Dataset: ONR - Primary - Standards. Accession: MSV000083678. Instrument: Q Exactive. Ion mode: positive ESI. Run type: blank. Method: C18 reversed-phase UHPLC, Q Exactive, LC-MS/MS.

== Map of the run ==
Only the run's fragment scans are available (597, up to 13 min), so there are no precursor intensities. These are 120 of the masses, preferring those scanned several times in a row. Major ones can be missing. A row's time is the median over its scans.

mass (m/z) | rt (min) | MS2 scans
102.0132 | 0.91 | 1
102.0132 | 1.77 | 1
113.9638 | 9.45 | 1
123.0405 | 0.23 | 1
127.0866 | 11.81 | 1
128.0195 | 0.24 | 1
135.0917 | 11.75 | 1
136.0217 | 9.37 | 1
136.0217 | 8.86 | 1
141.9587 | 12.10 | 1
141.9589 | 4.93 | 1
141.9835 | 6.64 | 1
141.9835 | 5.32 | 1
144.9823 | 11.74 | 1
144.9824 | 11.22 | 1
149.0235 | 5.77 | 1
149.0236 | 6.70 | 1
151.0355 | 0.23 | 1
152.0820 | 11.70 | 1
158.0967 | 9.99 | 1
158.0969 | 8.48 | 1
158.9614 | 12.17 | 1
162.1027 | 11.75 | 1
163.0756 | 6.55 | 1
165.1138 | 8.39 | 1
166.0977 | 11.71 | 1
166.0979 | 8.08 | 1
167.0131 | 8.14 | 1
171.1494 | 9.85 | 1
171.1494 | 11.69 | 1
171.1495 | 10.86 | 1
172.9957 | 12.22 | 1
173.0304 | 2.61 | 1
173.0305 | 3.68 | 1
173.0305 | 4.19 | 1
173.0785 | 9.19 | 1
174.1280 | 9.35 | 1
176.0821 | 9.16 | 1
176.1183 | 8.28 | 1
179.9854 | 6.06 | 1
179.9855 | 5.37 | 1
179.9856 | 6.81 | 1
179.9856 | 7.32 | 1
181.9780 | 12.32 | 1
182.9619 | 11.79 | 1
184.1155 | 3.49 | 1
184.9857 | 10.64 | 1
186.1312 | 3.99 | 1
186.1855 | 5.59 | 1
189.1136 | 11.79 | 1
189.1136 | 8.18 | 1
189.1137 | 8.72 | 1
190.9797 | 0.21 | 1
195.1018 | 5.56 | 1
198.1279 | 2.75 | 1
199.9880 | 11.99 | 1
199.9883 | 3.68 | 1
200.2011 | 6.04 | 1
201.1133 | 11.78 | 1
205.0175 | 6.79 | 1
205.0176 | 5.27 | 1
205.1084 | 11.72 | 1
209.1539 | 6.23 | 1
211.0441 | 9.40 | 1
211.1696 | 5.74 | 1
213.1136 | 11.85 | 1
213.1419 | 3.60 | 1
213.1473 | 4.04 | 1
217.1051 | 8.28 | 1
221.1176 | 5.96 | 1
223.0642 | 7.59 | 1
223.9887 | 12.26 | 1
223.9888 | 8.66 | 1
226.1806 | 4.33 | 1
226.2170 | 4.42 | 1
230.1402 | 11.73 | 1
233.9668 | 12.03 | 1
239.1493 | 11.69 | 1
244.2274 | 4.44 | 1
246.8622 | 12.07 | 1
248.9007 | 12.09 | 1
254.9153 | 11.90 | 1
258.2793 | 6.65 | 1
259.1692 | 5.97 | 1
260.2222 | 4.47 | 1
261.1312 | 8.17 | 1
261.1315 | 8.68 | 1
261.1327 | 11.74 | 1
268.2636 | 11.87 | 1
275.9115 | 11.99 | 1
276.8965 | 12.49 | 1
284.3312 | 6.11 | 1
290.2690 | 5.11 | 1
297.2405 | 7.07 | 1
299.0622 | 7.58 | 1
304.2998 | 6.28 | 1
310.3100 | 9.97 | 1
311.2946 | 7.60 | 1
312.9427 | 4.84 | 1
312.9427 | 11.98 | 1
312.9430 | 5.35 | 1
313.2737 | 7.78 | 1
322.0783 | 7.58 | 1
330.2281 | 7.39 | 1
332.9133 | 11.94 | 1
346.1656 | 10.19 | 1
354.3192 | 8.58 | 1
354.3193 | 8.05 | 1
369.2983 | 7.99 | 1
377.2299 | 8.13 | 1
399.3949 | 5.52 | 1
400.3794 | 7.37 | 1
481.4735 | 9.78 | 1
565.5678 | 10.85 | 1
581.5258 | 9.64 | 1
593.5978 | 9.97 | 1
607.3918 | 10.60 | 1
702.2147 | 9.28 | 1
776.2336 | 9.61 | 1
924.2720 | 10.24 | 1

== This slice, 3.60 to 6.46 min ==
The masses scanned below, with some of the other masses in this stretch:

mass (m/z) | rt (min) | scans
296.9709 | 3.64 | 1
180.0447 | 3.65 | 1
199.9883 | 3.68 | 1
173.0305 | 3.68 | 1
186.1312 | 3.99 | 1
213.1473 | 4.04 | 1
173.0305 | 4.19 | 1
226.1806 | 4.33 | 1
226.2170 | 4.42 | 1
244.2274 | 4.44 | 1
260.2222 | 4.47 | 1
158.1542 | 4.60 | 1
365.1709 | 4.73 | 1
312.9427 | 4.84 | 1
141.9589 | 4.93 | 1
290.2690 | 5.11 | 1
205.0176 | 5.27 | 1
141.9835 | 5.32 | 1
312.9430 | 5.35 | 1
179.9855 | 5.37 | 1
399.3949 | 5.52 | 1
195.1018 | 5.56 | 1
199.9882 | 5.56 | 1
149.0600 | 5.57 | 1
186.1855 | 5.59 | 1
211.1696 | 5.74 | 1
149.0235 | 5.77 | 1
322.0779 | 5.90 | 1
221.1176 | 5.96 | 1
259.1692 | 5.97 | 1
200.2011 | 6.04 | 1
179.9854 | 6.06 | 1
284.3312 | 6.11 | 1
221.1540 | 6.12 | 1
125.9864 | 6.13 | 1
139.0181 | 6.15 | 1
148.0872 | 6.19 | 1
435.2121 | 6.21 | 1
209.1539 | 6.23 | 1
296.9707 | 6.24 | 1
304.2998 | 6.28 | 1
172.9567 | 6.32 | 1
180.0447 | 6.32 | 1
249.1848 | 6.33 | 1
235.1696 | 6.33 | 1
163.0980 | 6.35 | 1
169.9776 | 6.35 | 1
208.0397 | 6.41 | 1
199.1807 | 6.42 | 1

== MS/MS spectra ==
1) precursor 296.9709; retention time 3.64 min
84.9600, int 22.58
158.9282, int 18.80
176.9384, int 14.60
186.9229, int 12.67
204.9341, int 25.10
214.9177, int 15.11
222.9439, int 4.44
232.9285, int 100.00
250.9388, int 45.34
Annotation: Reads as inorganic or metal-containing ion. Confidence 0.80.

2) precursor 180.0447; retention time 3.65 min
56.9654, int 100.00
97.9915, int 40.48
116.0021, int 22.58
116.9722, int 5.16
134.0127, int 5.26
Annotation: Likely calcium adduct ion: CaC6H10N3O+. Confidence 0.94.

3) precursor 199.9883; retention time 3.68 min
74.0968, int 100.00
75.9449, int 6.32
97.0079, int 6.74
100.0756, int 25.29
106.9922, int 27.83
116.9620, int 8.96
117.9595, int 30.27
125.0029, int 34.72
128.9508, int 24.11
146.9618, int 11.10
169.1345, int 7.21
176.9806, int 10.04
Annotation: Reads as inorganic or metal-containing ion. This scan alone may not settle the call. Confidence 0.78.

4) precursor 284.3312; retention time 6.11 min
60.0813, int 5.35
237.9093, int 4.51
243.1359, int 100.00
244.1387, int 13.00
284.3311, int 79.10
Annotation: Ion formula probably C19H42N+. Much of the strong signal is not assigned to this ion.

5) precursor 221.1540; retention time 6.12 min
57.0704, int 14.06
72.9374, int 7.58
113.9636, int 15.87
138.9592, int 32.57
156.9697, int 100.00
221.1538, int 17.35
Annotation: Ion formula probably C14H21O2+. The call may need more than this one scan. Much of the strong signal is not assigned to this ion.

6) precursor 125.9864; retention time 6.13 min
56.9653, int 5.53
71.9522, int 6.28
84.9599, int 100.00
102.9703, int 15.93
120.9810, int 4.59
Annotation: Likely calcium adduct ion: CaC3H4NO2+. Confidence 0.65.

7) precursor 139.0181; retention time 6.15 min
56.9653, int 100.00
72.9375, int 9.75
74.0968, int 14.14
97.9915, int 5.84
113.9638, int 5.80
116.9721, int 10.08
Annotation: Reads as inorganic or metal-containing ion. Confidence 0.80.

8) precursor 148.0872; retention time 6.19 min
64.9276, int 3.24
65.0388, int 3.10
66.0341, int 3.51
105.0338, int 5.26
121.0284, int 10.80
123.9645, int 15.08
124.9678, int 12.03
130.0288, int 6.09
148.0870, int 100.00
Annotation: Ion formula probably C8H10N3+. The call may need more than this one scan.

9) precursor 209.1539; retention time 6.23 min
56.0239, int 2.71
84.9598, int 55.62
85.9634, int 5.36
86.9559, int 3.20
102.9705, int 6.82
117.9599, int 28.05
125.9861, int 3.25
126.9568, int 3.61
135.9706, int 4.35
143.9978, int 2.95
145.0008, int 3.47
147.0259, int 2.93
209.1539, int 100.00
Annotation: Reads as inorganic or metal-containing ion. This scan alone may not settle the call. Confidence 0.78.

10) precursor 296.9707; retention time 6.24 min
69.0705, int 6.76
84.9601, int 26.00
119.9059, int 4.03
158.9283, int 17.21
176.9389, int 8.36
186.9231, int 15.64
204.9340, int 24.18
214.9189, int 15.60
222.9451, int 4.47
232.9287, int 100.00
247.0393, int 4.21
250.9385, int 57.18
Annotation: Reads as inorganic or metal-containing ion. Confidence 0.80.

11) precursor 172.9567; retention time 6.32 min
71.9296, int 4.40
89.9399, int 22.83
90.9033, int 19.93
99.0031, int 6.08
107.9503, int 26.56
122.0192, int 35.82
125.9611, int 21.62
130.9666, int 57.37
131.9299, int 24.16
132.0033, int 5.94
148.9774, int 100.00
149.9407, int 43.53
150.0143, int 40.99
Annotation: Reads as inorganic or metal-containing ion. Confidence 0.80.

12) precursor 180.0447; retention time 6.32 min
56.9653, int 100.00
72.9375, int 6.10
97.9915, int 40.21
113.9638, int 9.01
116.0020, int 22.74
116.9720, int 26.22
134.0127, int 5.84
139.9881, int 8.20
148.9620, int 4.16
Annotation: Likely calcium adduct ion: CaC6H10N3O+. Confidence 0.94.

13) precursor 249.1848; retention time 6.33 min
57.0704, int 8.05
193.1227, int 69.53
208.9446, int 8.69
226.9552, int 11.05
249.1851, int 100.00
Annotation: [M+H]+ of C16H24O2; best candidate, uncertain: 3',5'-Bis(tert-butyl)-4'-hydroxyacetophenone, CC(=O)c1cc(C(C)(C)C)c(O)c(C(C)(C)C)c1. Confidence 0.52.
Assigned peaks: m/z 249.1851 C16H25O2+ (precursor); m/z 193.1227 C12H17O2+; m/z 57.0704 C4H9+
Possible structures for C16H24O2 [M+H]+ (probability): 3',5'-Bis(tert-butyl)-4'-hydroxyacetophenone, CC(=O)c1cc(C(C)(C)C)c(O)c(C(C)(C)C)c1 (0.52); 2,2-dimethyl-6-pentyl-3,4-dihydrochromen-7-ol, CCCCCc1cc2c(cc1O)OC(C)(C)CC2 (0.07); something else (0.41)

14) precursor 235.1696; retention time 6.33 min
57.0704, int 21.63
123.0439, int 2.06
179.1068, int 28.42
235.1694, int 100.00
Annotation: Likely 3,5-Ditert-butyl-4-hydroxybenzaldehyde, CC(C)(C)c1cc(C=O)cc(C(C)(C)C)c1O (C15H22O2, [M+H]+). Confidence 0.88.
Assigned peaks: m/z 235.1694 C15H23O2+ (precursor); m/z 179.1068 C11H15O2+; m/z 123.0439 C7H7O2+; m/z 57.0704 C4H9+
Possible structures for C15H22O2 [M+H]+ (probability): 3,5-Ditert-butyl-4-hydroxybenzaldehyde, CC(C)(C)c1cc(C=O)cc(C(C)(C)C)c1O (0.88); 3,5-Di-tert-butylsalicylaldehyde, CC(C)(C)c1cc(C=O)c(O)c(C(C)(C)C)c1 (0.06); something else (0.06)

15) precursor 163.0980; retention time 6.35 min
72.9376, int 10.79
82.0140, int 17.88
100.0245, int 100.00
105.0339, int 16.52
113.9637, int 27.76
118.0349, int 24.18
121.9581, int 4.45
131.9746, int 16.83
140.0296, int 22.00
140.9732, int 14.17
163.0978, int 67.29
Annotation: Ion formula probably C8H11N4+. The call may need more than this one scan. Much of the strong signal is not assigned to this ion.

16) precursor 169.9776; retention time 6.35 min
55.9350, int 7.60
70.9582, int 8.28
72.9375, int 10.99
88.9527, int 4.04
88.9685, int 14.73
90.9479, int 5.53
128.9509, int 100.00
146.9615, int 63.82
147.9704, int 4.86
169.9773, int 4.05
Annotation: Reads as inorganic or metal-containing ion. Confidence 0.80.

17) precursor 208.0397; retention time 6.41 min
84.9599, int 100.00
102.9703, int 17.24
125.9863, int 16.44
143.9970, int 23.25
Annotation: Likely calcium adduct ion: CaC7H10N3O2+. Confidence 0.80.

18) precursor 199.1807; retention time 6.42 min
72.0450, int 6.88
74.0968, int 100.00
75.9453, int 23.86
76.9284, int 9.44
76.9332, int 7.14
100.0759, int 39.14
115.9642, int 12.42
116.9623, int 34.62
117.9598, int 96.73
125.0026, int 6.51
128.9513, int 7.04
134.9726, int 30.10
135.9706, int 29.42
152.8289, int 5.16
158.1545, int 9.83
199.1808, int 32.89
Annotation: Likely formula C11H22N2O ([M+H]+, ion C11H23N2O+). Much of the strong signal is not assigned to this ion.

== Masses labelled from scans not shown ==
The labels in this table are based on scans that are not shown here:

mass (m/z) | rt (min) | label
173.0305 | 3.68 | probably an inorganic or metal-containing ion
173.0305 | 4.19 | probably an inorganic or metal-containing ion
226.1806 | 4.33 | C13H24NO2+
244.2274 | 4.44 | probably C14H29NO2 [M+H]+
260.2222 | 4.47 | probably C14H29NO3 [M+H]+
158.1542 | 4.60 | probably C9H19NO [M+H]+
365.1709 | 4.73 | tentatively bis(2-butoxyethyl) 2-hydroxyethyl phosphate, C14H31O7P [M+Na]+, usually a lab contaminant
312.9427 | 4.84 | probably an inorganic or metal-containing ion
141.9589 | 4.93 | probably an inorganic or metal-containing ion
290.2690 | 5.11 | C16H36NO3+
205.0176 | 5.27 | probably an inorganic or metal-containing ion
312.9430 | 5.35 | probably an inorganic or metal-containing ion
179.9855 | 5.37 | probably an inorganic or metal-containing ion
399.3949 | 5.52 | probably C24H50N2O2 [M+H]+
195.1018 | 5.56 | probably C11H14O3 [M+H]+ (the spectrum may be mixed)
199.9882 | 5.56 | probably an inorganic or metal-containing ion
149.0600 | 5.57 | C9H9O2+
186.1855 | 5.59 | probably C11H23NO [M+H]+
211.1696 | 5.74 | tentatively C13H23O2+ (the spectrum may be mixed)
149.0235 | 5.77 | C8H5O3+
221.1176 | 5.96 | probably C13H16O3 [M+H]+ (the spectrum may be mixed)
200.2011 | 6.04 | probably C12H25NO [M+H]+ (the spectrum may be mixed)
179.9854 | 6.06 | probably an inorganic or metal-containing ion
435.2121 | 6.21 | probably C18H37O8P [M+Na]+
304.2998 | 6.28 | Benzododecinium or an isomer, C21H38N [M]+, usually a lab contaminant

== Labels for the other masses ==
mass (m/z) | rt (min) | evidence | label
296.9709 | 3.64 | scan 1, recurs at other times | probably an inorganic or metal-containing ion (perhaps background, or a peak's tail)
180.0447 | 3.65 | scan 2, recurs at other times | probably a calcium adduct ion (perhaps background, or a peak's tail)
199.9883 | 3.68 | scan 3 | probably an inorganic or metal-containing ion
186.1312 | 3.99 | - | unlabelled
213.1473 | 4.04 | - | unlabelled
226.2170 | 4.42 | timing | probably [M+H-H2O]+ of the molecule that gives 244.2274 (C14H29NO2)
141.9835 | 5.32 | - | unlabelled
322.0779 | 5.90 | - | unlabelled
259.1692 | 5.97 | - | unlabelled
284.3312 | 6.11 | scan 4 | tentatively C19H42N+ (the spectrum may be mixed)
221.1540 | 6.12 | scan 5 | tentatively C14H21O2+ (the spectrum may be mixed)
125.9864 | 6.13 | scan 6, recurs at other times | probably a calcium adduct ion (perhaps background, or a peak's tail)
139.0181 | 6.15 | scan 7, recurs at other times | probably an inorganic or metal-containing ion (perhaps background, or a peak's tail)
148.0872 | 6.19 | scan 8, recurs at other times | tentatively C8H10N3+ (perhaps background, or a peak's tail)
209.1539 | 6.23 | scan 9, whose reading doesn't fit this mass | unlabelled
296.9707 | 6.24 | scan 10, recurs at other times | probably an inorganic or metal-containing ion (perhaps background, or a peak's tail)
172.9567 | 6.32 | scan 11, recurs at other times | probably an inorganic or metal-containing ion (perhaps background, or a peak's tail)
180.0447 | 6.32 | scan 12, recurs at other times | probably a calcium adduct ion (perhaps background, or a peak's tail)
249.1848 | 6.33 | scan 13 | tentatively 3',5'-Bis(tert-butyl)-4'-hydroxyacetophenone, C16H24O2 [M+H]+, usually a lab contaminant
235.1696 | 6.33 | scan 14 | likely 3,5-Ditert-butyl-4-hydroxybenzaldehyde, C15H22O2 [M+H]+, usually a lab contaminant
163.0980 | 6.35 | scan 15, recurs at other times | tentatively C8H11N4+ (the spectrum may be mixed) (perhaps background, or a peak's tail)
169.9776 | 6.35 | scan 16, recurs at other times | probably an inorganic or metal-containing ion (perhaps background, or a peak's tail)
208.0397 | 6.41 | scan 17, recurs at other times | probably a calcium adduct ion (perhaps background, or a peak's tail)
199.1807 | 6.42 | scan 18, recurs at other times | probably C11H22N2O [M+H]+ (the spectrum may be mixed) (perhaps background, or a peak's tail)

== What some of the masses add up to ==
- At 4.44 min, 2 masses probably come from one molecule, C14H29NO2: 244.2274 [M+H]+ and 226.2170 [M+H-H2O]+.